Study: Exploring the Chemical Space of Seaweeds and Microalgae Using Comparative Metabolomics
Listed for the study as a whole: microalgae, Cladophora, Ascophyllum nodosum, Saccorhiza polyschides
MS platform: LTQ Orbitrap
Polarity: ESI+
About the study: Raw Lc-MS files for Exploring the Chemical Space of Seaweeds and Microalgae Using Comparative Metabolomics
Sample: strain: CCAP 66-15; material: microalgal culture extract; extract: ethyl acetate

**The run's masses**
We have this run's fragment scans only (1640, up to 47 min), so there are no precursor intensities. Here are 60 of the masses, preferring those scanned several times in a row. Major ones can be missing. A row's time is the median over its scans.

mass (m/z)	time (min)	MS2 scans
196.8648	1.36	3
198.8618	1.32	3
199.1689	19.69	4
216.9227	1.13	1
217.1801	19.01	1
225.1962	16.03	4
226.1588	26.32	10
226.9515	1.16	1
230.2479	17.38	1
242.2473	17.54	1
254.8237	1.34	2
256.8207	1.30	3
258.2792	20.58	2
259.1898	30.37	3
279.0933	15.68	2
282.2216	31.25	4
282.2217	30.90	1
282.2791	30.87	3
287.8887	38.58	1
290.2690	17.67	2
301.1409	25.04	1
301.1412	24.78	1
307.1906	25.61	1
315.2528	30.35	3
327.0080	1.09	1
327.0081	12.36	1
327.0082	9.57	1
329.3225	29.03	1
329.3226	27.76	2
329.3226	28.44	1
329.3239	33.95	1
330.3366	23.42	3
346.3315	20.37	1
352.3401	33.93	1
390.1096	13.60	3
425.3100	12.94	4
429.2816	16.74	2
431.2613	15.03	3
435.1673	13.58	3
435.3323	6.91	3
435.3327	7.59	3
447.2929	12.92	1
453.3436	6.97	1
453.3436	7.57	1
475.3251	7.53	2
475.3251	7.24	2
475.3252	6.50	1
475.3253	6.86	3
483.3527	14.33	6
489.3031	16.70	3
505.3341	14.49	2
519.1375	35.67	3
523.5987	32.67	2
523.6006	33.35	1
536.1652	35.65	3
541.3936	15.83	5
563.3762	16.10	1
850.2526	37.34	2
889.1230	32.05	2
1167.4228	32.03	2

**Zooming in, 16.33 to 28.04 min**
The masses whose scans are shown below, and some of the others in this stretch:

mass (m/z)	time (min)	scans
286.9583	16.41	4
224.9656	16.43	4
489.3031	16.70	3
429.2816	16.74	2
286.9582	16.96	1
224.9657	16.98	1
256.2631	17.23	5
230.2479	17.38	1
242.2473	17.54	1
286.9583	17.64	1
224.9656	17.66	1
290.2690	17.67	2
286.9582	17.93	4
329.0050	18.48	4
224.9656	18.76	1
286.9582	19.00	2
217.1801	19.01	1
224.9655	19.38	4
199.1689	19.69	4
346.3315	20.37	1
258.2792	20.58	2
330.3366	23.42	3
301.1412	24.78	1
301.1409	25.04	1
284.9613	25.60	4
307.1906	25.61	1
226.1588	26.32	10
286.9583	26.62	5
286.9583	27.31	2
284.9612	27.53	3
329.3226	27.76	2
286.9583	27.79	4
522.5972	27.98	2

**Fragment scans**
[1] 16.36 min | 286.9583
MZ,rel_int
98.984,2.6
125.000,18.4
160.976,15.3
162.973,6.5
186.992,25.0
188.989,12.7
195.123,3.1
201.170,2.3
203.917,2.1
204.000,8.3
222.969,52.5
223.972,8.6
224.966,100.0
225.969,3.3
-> Ion formula probably C6H13Cl3O4P+. The selected precursor is its M+2 isotope peak.

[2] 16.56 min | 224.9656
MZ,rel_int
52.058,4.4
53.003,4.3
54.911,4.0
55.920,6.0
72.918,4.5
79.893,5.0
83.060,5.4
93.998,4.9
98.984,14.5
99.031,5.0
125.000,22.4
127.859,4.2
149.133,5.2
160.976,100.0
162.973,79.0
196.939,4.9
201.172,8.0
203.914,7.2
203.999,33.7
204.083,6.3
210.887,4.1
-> Reads as inorganic or metal-containing ion.

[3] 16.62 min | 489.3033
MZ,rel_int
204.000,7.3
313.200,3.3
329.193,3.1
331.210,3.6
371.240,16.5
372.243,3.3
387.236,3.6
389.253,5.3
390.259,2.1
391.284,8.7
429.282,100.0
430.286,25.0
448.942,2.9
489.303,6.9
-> Ion formula probably C23H46NaO9+.
Peak formulas, by exact mass: m/z 371.240 C18H36NaO6+; m/z 389.253 C20H37O7+; m/z 429.282 C21H42NaO7+ (loss of C2H4O2); m/z 489.303 precursor

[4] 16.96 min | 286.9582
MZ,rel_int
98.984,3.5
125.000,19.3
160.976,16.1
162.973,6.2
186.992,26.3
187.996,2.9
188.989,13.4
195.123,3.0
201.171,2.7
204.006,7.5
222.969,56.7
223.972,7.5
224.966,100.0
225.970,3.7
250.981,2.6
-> Ion formula C6H13Cl3O4P+; adduct and structure open. The selected precursor is its M+2 isotope peak.

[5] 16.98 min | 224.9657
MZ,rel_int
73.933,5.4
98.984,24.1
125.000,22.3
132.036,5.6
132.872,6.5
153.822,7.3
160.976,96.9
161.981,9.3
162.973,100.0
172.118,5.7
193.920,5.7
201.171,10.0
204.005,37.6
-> Reads as inorganic or metal-containing ion.

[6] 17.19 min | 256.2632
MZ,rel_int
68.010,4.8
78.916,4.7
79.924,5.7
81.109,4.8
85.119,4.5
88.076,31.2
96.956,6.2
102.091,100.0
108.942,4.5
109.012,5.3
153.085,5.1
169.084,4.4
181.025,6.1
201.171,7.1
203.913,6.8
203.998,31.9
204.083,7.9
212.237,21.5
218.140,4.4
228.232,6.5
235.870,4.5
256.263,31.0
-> Ion formula C16H34NO+; adduct and structure open. A better scan would help confirm this.
Peak formulas, by exact mass: m/z 88.076 C4H10NO+; m/z 102.091 C5H12NO+; m/z 212.237 C14H30N+ (loss of C2H4O); m/z 228.232 C14H30NO+ (loss of C2H4); m/z 256.263 precursor
Structure candidates for C16H35NO2 [M+H-H2O]+, most likely first: Lauryldiethanolamine, CCCCCCCCCCCCN(CCO)CCO: 0.18; not listed: 0.82

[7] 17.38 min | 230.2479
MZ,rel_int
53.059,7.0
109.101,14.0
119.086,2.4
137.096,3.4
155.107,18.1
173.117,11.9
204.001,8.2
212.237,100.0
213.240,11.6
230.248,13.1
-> Ion C14H32NO+, likely [M+H]+ of C14H31NO; structure open.
Peak formulas, by exact mass: m/z 109.101 C8H13+; m/z 212.237 C14H30N+ (loss of H2O); m/z 230.248 precursor

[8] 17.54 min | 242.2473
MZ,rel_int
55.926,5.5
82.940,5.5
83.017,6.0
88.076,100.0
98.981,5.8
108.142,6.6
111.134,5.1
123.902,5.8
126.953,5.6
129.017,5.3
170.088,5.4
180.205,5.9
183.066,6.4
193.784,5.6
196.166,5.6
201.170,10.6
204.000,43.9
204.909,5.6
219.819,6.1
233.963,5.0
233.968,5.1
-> Ion formula probably C15H32NO+. Possibly formed in the source.
Peak formulas, by exact mass: m/z 88.076 C4H10NO+

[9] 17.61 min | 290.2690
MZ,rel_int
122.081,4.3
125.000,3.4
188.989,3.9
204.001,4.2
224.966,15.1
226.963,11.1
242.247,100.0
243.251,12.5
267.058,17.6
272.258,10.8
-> Ion formula probably C16H36NO3+. A better scan would help confirm this.
Peak formulas, by exact mass: m/z 122.081 C4H12NO3+; m/z 242.247 C15H32NO+ (loss of CH4O2); m/z 272.258 C16H34NO2+ (loss of H2O)

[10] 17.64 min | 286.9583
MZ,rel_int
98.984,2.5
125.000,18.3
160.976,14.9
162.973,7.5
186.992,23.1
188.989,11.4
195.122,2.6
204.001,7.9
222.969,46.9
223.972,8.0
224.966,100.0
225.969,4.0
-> Ion formula probably C6H13Cl3O4P+. The selected precursor is its M+2 isotope peak.

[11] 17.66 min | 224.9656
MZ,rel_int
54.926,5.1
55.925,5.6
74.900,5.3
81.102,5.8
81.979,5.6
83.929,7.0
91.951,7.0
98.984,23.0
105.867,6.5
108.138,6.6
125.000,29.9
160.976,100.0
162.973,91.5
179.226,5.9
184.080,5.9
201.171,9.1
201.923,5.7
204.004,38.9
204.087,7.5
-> Reads as inorganic or metal-containing ion.

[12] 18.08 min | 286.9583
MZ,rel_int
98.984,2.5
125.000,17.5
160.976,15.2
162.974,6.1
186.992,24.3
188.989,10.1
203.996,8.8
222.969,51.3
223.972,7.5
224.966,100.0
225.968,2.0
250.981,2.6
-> Ion formula probably C6H13Cl3O4P+. The selected precursor is its M+2 isotope peak.

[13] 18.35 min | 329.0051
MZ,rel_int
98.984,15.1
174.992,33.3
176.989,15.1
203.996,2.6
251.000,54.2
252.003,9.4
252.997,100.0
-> Ion formula probably C9H19Cl3O4P+. The selected precursor is its M+2 isotope peak.

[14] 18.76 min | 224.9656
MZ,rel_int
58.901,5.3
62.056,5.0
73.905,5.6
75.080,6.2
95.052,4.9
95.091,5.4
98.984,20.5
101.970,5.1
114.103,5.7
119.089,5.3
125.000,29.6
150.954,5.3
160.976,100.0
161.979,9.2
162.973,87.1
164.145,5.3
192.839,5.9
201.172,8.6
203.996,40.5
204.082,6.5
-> Reads as inorganic or metal-containing ion.

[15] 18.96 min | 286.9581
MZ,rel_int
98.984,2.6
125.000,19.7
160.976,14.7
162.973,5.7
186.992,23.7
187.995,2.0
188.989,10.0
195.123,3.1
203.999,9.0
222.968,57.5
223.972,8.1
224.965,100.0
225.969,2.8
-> Ion formula probably C6H13Cl3O4P+. The selected precursor is its M+2 isotope peak.

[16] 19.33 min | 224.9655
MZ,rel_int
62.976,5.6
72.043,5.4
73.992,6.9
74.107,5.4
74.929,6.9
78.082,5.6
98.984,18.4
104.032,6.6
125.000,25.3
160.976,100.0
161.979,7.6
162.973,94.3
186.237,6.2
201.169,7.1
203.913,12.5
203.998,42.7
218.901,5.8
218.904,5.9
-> Reads as inorganic or metal-containing ion.

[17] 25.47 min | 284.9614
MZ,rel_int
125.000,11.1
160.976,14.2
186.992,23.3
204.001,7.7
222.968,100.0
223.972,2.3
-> Tentatively Tris(2-chloroethyl) phosphate, O=P(OCCCl)(OCCCl)OCCCl or a related isomer (C6H12Cl3O4P, [M+H]+).
Structure candidates for C6H12Cl3O4P [M+H]+, most likely first: Tris(2-chloroethyl) phosphate, O=P(OCCCl)(OCCCl)OCCCl: 0.43; not listed: 0.57

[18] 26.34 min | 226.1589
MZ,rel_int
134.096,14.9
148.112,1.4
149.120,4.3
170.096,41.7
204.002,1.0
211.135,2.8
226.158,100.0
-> Ion formula C16H20N+; adduct and structure open.
Peak formulas, by exact mass: m/z 134.096 C9H12N+ (loss of C7H8); m/z 149.120 C10H15N+•; m/z 170.096 C12H12N+ (loss of C4H8); m/z 226.158 precursor

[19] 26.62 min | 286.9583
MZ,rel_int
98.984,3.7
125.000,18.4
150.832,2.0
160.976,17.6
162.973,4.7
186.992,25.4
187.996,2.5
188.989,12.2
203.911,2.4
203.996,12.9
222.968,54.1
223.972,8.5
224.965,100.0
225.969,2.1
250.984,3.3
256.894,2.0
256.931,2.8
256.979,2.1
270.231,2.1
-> Ion formula probably C6H13Cl3O4P+. The selected precursor is its M+2 isotope peak.

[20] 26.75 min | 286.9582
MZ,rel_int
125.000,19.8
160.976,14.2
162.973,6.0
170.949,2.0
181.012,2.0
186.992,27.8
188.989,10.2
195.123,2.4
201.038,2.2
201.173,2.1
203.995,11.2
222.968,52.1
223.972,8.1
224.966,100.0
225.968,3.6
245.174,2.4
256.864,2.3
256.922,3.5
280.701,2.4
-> Ion formula probably C6H13Cl3O4P+. The selected precursor is its M+2 isotope peak.

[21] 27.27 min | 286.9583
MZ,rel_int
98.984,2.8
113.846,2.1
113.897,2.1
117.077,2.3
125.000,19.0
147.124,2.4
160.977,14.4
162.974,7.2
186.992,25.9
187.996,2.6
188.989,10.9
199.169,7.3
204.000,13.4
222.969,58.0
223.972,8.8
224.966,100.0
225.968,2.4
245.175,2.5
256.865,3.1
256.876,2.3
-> Reads as inorganic or metal-containing ion.

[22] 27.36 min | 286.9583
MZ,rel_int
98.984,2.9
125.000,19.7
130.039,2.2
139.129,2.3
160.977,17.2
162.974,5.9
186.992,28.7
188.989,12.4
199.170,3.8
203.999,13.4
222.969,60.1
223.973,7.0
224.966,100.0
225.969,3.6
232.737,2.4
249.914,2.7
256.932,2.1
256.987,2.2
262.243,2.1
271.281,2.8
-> Reads as inorganic or metal-containing ion.

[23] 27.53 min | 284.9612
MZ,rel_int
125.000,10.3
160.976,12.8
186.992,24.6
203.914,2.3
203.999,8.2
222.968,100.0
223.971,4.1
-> Tentatively Tris(2-chloroethyl) phosphate, O=P(OCCCl)(OCCCl)OCCCl or a related isomer (C6H12Cl3O4P, [M+H]+).
Structure candidates for C6H12Cl3O4P [M+H]+, most likely first: Tris(2-chloroethyl) phosphate, O=P(OCCCl)(OCCCl)OCCCl: 0.42; not listed: 0.58

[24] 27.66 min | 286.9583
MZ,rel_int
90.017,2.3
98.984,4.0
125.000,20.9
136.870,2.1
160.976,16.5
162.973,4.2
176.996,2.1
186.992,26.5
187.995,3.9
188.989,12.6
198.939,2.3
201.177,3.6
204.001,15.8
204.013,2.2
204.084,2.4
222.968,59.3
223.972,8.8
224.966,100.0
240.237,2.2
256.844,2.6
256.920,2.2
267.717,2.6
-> Ion formula C6H13Cl3O4P+; adduct and structure open. The selected precursor is its M+2 isotope peak.

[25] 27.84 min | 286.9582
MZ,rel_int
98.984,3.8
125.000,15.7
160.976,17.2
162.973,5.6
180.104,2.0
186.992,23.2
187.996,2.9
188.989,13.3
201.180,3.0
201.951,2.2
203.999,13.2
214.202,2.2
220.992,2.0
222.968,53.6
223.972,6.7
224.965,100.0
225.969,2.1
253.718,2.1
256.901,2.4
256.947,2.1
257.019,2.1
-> Reads as inorganic or metal-containing ion.

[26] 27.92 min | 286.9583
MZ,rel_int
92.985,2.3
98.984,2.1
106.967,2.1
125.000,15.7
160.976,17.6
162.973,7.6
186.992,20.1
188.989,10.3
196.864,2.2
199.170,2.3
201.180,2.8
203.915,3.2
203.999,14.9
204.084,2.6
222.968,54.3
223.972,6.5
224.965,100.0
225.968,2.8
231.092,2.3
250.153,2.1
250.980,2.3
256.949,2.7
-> Reads as inorganic or metal-containing ion.

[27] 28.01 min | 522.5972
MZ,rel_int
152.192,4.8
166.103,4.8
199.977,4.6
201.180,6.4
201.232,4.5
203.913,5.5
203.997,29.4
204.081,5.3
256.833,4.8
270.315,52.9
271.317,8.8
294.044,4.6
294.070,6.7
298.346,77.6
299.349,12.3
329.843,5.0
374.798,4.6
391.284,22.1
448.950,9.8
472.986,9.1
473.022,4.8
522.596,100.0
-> Ion formula C36H76N+; adduct and structure open.
Peak formulas, by exact mass: m/z 270.315 C18H40N+; m/z 298.346 C20H44N+; m/z 522.596 precursor

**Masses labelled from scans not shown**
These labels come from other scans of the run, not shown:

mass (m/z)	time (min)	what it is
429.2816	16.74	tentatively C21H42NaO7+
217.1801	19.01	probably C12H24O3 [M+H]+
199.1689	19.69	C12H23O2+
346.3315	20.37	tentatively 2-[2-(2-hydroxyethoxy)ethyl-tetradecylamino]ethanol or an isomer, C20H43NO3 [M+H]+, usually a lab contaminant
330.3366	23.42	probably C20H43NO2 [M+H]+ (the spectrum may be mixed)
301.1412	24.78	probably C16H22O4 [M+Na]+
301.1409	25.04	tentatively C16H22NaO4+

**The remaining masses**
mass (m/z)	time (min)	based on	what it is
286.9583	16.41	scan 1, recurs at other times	perhaps an isotope peak of C6H13Cl3O4P+ (perhaps background, or a peak's tail)
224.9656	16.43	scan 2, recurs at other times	probably an inorganic or metal-containing ion (perhaps background, or a peak's tail)
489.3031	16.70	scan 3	tentatively C23H46NaO9+
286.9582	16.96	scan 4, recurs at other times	perhaps an isotope peak of C6H13Cl3O4P+ (perhaps background, or a peak's tail)
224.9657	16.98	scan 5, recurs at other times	probably an inorganic or metal-containing ion (perhaps background, or a peak's tail)
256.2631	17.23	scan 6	probably C16H34NO+
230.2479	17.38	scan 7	probably C14H31NO [M+H]+
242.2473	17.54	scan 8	tentatively C15H32NO+
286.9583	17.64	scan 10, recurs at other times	perhaps an isotope peak of C6H13Cl3O4P+ (perhaps background, or a peak's tail)
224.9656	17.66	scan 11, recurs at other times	probably an inorganic or metal-containing ion (perhaps background, or a peak's tail)
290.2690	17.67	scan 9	tentatively C16H36NO3+
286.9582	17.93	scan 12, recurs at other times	perhaps an isotope peak of C6H13Cl3O4P+ (perhaps background, or a peak's tail)
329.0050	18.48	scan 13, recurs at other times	perhaps an isotope peak of C9H19Cl3O4P+ (perhaps background, or a peak's tail)
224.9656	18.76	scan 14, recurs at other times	probably an inorganic or metal-containing ion (perhaps background, or a peak's tail)
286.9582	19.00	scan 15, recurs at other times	perhaps an isotope peak of C6H13Cl3O4P+ (perhaps background, or a peak's tail)
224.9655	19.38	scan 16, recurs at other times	probably an inorganic or metal-containing ion (perhaps background, or a peak's tail)
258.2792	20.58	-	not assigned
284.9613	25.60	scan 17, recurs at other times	tentatively Tris(2-chloroethyl) phosphate or an isomer, C6H12Cl3O4P [M+H]+, usually a lab contaminant (perhaps background, or a peak's tail)
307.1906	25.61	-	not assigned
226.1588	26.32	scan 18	C16H20N+
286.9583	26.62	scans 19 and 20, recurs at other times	perhaps an isotope peak of C6H13Cl3O4P+ (perhaps background, or a peak's tail)
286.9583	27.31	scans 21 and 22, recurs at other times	probably an inorganic or metal-containing ion (perhaps background, or a peak's tail)
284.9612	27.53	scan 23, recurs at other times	tentatively Tris(2-chloroethyl) phosphate or an isomer, C6H12Cl3O4P [M+H]+, usually a lab contaminant (perhaps background, or a peak's tail)
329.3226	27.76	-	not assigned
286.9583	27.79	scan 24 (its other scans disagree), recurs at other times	perhaps an isotope peak of C6H13Cl3O4P+ (perhaps background, or a peak's tail)
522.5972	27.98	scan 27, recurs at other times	C36H76N+ (perhaps background, or a peak's tail)